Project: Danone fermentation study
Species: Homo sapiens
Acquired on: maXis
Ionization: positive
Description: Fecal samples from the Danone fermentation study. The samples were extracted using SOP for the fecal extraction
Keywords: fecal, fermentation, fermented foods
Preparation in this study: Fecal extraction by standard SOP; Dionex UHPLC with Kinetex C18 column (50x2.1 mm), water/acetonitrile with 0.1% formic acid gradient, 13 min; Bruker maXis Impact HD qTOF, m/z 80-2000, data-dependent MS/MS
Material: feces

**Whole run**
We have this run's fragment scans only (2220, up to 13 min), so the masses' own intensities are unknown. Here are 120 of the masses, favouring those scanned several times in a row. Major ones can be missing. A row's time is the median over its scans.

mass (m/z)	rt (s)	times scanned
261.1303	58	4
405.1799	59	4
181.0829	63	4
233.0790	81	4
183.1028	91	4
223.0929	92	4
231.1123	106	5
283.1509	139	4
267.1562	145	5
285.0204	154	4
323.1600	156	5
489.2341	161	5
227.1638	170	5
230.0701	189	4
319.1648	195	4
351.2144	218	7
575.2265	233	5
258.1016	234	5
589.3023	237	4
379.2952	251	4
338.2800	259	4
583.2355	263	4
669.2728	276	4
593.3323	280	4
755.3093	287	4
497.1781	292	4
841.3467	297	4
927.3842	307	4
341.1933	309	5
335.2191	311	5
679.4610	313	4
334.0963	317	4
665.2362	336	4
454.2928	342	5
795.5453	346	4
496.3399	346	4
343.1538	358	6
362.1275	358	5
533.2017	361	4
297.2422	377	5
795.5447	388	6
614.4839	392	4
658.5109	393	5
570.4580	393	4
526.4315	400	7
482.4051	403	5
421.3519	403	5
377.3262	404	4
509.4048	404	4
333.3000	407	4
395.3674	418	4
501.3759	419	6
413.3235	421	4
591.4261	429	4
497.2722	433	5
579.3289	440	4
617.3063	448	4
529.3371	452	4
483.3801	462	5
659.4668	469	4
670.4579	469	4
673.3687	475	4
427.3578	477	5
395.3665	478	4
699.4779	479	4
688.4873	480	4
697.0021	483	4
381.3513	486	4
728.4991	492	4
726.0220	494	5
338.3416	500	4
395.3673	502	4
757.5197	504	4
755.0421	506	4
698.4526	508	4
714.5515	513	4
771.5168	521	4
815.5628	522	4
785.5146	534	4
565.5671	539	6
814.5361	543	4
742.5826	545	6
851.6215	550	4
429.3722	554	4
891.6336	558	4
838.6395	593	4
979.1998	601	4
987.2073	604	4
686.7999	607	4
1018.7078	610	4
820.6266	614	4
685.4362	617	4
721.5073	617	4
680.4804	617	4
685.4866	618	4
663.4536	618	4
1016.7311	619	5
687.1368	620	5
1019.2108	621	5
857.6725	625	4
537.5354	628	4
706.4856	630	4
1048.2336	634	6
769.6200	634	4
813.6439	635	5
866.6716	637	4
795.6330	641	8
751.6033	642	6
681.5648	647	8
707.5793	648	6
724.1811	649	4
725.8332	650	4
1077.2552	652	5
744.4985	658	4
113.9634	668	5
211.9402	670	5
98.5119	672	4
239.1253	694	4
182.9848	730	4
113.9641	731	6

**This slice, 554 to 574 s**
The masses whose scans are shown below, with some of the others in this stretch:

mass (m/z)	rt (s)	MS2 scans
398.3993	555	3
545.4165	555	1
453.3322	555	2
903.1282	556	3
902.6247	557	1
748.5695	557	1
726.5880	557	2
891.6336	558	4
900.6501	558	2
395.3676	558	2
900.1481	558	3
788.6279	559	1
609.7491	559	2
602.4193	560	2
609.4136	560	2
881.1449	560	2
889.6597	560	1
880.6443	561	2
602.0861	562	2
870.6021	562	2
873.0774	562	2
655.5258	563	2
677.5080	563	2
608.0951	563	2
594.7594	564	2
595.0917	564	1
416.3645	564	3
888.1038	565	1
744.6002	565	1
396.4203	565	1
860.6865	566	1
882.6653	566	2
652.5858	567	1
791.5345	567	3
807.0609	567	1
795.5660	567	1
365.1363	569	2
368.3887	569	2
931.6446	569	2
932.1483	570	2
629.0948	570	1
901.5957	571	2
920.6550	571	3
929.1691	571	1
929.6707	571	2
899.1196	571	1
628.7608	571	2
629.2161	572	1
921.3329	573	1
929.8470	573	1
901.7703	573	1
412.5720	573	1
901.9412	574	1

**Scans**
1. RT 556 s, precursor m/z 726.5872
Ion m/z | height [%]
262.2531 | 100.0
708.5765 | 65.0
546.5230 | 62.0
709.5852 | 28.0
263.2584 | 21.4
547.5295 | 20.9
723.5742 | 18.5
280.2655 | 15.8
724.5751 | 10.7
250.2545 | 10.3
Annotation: Tentatively the lipid HexCer 36:2;O2 (C42H79NO8, [M+H]+).
Assigned peaks: 709.5852 C42H79NO7+•; 708.5765 C42H78NO7+; 546.5230 C36H68NO2+; 262.2531 C18H32N+

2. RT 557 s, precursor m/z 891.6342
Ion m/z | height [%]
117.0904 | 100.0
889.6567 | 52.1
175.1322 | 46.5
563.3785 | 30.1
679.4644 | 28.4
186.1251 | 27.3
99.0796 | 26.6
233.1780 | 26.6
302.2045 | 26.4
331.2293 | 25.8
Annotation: Unassigned.

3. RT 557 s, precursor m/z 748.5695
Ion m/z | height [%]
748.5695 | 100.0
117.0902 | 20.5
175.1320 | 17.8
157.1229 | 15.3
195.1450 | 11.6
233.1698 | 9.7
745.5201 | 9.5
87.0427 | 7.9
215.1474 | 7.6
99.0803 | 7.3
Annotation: Appears at about the same time as scan 1, and the two masses fit one molecule, C42H79NO8, as [M+H]+ there and [M+Na]+ here. That would make the ion C42H79NNaO8+.

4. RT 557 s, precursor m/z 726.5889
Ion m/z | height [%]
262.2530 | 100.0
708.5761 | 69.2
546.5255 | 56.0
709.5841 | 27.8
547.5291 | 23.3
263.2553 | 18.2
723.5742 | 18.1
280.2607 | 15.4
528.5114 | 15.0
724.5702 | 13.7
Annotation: Tentatively the lipid HexCer 36:2;O2 (C42H79NO8, [M+H]+).
Assigned peaks: 709.5841 C42H79NO7+•; 708.5761 C42H78NO7+; 528.5114 C36H66NO+; 280.2607 C18H34NO+; 262.2530 C18H32N+

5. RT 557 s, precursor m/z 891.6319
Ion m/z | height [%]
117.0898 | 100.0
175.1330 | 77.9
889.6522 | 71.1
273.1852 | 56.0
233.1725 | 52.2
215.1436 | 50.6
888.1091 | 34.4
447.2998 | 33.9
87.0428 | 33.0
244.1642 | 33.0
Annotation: By mass alone: 87.0428 C4H7O2+.

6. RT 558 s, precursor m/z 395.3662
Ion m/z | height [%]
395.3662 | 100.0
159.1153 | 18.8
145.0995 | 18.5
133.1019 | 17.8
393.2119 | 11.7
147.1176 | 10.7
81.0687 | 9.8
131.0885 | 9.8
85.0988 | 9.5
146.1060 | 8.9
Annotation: Ion formula probably C29H47+.

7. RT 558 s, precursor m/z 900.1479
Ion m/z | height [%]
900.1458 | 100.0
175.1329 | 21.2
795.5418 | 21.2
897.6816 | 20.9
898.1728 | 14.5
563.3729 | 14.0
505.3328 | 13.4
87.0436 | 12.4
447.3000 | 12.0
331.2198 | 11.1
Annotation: By mass alone: 87.0436 C4H7O2+.

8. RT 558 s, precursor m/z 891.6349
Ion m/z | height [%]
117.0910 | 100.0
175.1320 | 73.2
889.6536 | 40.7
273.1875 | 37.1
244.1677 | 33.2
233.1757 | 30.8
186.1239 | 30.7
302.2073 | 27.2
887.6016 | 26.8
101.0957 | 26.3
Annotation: By mass alone: 117.0910 C6H13O2+.

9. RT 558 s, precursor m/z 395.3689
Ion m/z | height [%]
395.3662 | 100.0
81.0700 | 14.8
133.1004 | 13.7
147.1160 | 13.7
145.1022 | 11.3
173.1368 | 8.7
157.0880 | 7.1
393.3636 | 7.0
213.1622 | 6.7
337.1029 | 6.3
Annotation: Ion formula probably C29H47+. This scan alone may not settle the call.

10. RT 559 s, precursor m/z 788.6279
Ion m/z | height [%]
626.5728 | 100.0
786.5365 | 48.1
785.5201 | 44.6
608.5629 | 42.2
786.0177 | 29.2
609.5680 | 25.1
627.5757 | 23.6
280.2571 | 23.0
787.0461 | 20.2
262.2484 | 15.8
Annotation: Ion formula probably C44H86NO10+. This scan alone may not settle the call.

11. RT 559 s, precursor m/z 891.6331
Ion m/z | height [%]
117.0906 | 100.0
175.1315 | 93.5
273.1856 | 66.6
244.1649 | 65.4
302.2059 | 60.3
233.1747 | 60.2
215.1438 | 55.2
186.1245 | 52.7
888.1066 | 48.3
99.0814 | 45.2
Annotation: By mass alone: 117.0906 C6H13O2+.

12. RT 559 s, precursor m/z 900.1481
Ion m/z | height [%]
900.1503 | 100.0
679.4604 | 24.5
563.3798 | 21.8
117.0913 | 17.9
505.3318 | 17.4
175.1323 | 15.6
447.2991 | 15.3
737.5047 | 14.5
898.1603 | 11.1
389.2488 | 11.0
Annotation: By mass alone: 117.0913 C6H13O2+.

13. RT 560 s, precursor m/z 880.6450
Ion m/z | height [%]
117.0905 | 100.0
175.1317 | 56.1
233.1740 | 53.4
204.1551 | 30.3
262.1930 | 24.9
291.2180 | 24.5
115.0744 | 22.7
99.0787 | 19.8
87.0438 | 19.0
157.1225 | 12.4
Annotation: By mass alone: 157.1225 C9H17O2+, 87.0438 C4H7O2+.

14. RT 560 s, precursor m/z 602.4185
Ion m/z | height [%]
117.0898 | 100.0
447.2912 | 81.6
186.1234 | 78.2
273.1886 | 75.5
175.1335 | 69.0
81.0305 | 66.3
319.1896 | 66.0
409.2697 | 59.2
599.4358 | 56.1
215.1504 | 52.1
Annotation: Ion formula probably C32H61NO7P+.

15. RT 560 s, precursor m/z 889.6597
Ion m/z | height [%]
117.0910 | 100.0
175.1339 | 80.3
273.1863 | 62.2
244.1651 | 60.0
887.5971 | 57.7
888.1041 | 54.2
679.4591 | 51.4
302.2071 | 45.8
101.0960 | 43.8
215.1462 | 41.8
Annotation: By mass alone: 117.0910 C6H13O2+, 101.0960 C6H13O+.

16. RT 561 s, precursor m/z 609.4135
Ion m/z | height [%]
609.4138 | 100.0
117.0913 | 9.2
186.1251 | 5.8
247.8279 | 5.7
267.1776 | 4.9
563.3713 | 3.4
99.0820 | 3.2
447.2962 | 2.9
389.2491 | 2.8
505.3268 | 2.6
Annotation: Mass differences fit C2H6O to 563.3713. By mass alone: 117.0913 C6H13O2+.

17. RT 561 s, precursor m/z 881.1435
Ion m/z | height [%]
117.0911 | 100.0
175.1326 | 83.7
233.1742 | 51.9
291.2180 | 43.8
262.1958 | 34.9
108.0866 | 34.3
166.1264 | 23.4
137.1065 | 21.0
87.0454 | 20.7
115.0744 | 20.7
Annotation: By mass alone: 137.1065 C8H13N2+, 117.0911 C6H13O2+.

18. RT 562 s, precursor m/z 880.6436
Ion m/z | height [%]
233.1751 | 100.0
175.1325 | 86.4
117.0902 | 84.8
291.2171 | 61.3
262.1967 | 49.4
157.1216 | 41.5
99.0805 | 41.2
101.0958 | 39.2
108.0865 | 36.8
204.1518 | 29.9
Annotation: By mass alone: 101.0958 C6H13O+, 99.0805 C6H11O+.

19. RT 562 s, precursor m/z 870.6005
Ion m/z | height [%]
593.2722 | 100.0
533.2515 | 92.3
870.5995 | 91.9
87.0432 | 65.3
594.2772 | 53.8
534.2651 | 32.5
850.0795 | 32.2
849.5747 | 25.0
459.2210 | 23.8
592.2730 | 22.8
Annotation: By mass alone: 87.0432 C4H7O2+.

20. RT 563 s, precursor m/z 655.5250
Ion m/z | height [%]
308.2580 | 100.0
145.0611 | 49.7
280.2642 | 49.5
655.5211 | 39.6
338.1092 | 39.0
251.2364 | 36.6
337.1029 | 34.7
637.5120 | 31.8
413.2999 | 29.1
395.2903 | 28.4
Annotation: C37H71N2O7+; most likely C37H70N2O7 as [M+H]+. No structure assigned.
Assigned peaks: 655.5211 C37H71N2O7+ precursor; 637.5120 C37H69N2O6+; 413.2999 C22H41N2O5+; 395.2903 C22H39N2O4+; 308.2580 C19H34NO2+; 251.2364 C17H31O+; 145.0611 C5H9N2O3+

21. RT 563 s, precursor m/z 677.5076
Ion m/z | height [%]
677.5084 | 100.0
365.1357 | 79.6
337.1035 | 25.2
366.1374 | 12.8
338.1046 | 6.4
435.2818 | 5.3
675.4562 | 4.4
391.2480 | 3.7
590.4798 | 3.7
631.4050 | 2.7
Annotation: Comes out with scan 20, and the two masses fit one molecule, C37H70N2O7, as [M+H]+ there and [M+Na]+ here. The ion is then C37H70N2NaO7+.

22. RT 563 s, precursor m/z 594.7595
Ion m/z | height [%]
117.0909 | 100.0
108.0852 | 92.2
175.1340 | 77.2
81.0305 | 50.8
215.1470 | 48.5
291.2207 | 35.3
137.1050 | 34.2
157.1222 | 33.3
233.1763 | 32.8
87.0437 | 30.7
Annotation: By mass alone: 157.1222 C9H17O2+, 117.0909 C6H13O2+, 87.0437 C4H7O2+.

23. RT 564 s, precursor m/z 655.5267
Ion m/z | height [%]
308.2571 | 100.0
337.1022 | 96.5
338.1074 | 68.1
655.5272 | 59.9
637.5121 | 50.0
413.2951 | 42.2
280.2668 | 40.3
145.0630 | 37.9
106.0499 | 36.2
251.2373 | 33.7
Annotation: Composition C37H71N2O7+; not identified further. This scan alone may not settle the call.

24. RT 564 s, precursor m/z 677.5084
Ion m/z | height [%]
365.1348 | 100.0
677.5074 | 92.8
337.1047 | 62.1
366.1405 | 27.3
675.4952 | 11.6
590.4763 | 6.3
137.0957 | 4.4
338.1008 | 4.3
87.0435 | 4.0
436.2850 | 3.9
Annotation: Elutes with scan 20, and together they fit one molecule, C37H70N2O7, as [M+H]+ there and [M+Na]+ here. The ion is then C37H70N2NaO7+.

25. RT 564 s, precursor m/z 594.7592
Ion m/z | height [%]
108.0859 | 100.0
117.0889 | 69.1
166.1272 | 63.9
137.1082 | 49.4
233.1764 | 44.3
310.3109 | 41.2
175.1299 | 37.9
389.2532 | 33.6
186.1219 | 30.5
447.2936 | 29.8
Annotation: Unknown.

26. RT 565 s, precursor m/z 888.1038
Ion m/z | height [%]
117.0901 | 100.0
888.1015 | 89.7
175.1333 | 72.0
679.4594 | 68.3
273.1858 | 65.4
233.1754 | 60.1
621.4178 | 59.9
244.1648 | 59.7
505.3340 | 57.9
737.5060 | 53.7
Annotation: Not annotated.

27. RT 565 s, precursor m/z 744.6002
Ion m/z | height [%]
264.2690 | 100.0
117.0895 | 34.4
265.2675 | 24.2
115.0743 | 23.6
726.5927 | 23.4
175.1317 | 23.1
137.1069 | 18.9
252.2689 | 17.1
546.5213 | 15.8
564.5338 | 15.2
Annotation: Tentatively the lipid HexCer 36:1;O3 (C42H81NO9, [M+H]+).
Assigned peaks: 564.5338 C36H70NO3+; 546.5213 C36H68NO2+; 264.2690 C18H34N+; 252.2689 C17H34N+; 175.1317 C9H19O3+; 115.0743 C6H11O2+

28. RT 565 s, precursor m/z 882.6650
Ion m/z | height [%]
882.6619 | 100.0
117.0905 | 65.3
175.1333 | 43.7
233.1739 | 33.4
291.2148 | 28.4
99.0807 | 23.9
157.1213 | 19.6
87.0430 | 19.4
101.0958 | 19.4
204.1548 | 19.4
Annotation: By mass alone: 101.0958 C6H13O+, 99.0807 C6H11O+, 87.0430 C4H7O2+.

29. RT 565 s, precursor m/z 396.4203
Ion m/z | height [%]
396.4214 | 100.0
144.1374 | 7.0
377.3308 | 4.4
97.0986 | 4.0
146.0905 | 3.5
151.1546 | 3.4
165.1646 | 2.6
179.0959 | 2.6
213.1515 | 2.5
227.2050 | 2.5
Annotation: No annotation.

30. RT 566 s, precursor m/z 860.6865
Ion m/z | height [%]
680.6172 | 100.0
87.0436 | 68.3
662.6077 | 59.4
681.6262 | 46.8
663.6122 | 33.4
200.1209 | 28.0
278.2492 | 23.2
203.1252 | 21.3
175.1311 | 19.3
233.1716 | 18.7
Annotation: Mass differences fit C6H12O6 to 680.6172. By mass alone: 87.0436 C4H7O2+.

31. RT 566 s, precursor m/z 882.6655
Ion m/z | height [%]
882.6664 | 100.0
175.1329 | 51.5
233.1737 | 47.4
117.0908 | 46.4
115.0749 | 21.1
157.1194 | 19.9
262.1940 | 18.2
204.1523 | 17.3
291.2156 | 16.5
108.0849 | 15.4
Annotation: By mass alone: 117.0908 C6H13O2+.

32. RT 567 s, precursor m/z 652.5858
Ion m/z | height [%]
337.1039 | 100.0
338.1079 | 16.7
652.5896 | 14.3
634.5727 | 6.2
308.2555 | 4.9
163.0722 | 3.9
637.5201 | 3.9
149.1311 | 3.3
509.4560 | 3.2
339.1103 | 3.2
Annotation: Ion formula probably C40H78NO5+.

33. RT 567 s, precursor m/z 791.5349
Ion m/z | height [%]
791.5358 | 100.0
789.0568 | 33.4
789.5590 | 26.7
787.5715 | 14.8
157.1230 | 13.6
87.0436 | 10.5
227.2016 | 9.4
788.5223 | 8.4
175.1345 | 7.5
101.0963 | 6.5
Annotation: By mass alone: 101.0963 C6H13O+, 87.0436 C4H7O2+.

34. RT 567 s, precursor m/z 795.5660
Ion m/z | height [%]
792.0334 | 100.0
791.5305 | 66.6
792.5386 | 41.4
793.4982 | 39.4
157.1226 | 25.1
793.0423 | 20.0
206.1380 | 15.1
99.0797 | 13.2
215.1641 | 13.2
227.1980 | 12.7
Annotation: By mass alone: 157.1226 C9H17O2+.

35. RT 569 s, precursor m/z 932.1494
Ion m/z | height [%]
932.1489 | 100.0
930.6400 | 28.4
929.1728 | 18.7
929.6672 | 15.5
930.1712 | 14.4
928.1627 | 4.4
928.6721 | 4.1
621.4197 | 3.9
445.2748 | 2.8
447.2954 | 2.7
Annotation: Unassigned.

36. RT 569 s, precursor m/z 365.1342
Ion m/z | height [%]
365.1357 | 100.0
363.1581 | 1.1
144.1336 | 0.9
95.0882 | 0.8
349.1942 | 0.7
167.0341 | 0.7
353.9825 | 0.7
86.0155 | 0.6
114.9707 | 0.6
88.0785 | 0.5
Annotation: Ion formula probably C20H22NaO5+. This scan alone may not settle the call.

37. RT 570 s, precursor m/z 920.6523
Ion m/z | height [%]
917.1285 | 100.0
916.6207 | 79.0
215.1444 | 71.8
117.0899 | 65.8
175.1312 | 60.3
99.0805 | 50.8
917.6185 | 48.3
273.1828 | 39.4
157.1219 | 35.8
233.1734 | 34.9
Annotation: By mass alone: 157.1219 C9H17O2+, 99.0805 C6H11O+.

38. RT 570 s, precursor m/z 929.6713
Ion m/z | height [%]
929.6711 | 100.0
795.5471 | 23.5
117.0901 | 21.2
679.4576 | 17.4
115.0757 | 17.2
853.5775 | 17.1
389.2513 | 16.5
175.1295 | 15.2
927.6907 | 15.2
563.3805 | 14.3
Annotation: By mass alone: 115.0757 C6H11O2+.

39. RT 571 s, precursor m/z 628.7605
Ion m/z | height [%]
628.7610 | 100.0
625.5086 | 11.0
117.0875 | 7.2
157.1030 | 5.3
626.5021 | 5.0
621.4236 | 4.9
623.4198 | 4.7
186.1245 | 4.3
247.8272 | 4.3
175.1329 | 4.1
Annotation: Reads as inorganic or metal-containing ion. This scan alone may not settle the call.

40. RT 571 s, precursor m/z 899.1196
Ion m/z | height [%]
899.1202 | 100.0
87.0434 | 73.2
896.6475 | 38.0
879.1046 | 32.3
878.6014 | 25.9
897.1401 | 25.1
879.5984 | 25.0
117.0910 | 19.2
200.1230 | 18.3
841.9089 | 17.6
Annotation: By mass alone: 117.0910 C6H13O2+, 87.0434 C4H7O2+.

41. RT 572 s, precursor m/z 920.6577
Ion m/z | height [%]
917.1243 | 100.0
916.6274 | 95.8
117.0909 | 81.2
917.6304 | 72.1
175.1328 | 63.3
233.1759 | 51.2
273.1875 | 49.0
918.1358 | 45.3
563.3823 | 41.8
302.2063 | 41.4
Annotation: By mass alone: 117.0909 C6H13O2+.

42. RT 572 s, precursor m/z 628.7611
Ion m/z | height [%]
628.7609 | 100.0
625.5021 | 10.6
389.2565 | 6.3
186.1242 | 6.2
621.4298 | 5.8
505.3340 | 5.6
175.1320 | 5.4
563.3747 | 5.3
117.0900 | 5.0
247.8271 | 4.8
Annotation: Reads as inorganic or metal-containing ion. This scan alone may not settle the call.

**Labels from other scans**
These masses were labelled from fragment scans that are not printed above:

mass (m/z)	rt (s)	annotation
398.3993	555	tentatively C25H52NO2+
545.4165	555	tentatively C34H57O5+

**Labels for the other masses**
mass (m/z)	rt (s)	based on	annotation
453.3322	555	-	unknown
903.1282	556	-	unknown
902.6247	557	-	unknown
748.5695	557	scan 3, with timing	probably [M+Na]+ of the molecule that gives 726.5880 (tentatively HexCer 36:2;O2)
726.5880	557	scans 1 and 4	tentatively HexCer 36:2;O2, C42H79NO8 [M+H]+
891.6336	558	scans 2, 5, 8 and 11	unknown
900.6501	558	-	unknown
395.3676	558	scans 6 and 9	tentatively C29H47+
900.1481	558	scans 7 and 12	unknown
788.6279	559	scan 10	tentatively C44H86NO10+
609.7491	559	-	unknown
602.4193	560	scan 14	tentatively C32H61NO7P+
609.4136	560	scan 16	unknown
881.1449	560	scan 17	unknown
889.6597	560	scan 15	unknown
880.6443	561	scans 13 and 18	unknown
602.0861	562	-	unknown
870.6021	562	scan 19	unknown
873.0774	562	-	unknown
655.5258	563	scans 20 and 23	probably C37H70N2O7 [M+H]+
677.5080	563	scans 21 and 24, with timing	probably [M+Na]+ of the molecule that gives 655.5258 (C37H70N2O7)
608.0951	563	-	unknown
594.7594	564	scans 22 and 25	unknown
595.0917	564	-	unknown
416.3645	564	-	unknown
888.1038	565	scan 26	unknown
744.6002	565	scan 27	tentatively HexCer 36:1;O3, C42H81NO9 [M+H]+
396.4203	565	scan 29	unknown
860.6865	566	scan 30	unknown
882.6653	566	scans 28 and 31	unknown
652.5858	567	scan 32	tentatively C40H78NO5+
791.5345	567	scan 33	unknown
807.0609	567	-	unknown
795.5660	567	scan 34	unknown
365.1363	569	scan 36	tentatively C20H22NaO5+
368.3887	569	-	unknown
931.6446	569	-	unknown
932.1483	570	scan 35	unknown
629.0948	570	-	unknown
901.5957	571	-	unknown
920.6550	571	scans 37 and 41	unknown
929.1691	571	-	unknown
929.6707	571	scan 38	unknown
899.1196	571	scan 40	unknown
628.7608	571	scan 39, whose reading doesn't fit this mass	unknown
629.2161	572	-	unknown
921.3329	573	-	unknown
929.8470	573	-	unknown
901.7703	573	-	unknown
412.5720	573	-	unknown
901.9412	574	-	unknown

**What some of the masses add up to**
- At 557 s, 2 masses probably come from one molecule, tentatively HexCer 36:2;O2 (C42H79NO8): 726.5880 [M+H]+ and 748.5695 [M+Na]+.
- At 563 s, 2 masses probably come from one molecule, C37H70N2O7: 655.5258 [M+H]+ and 677.5080 [M+Na]+.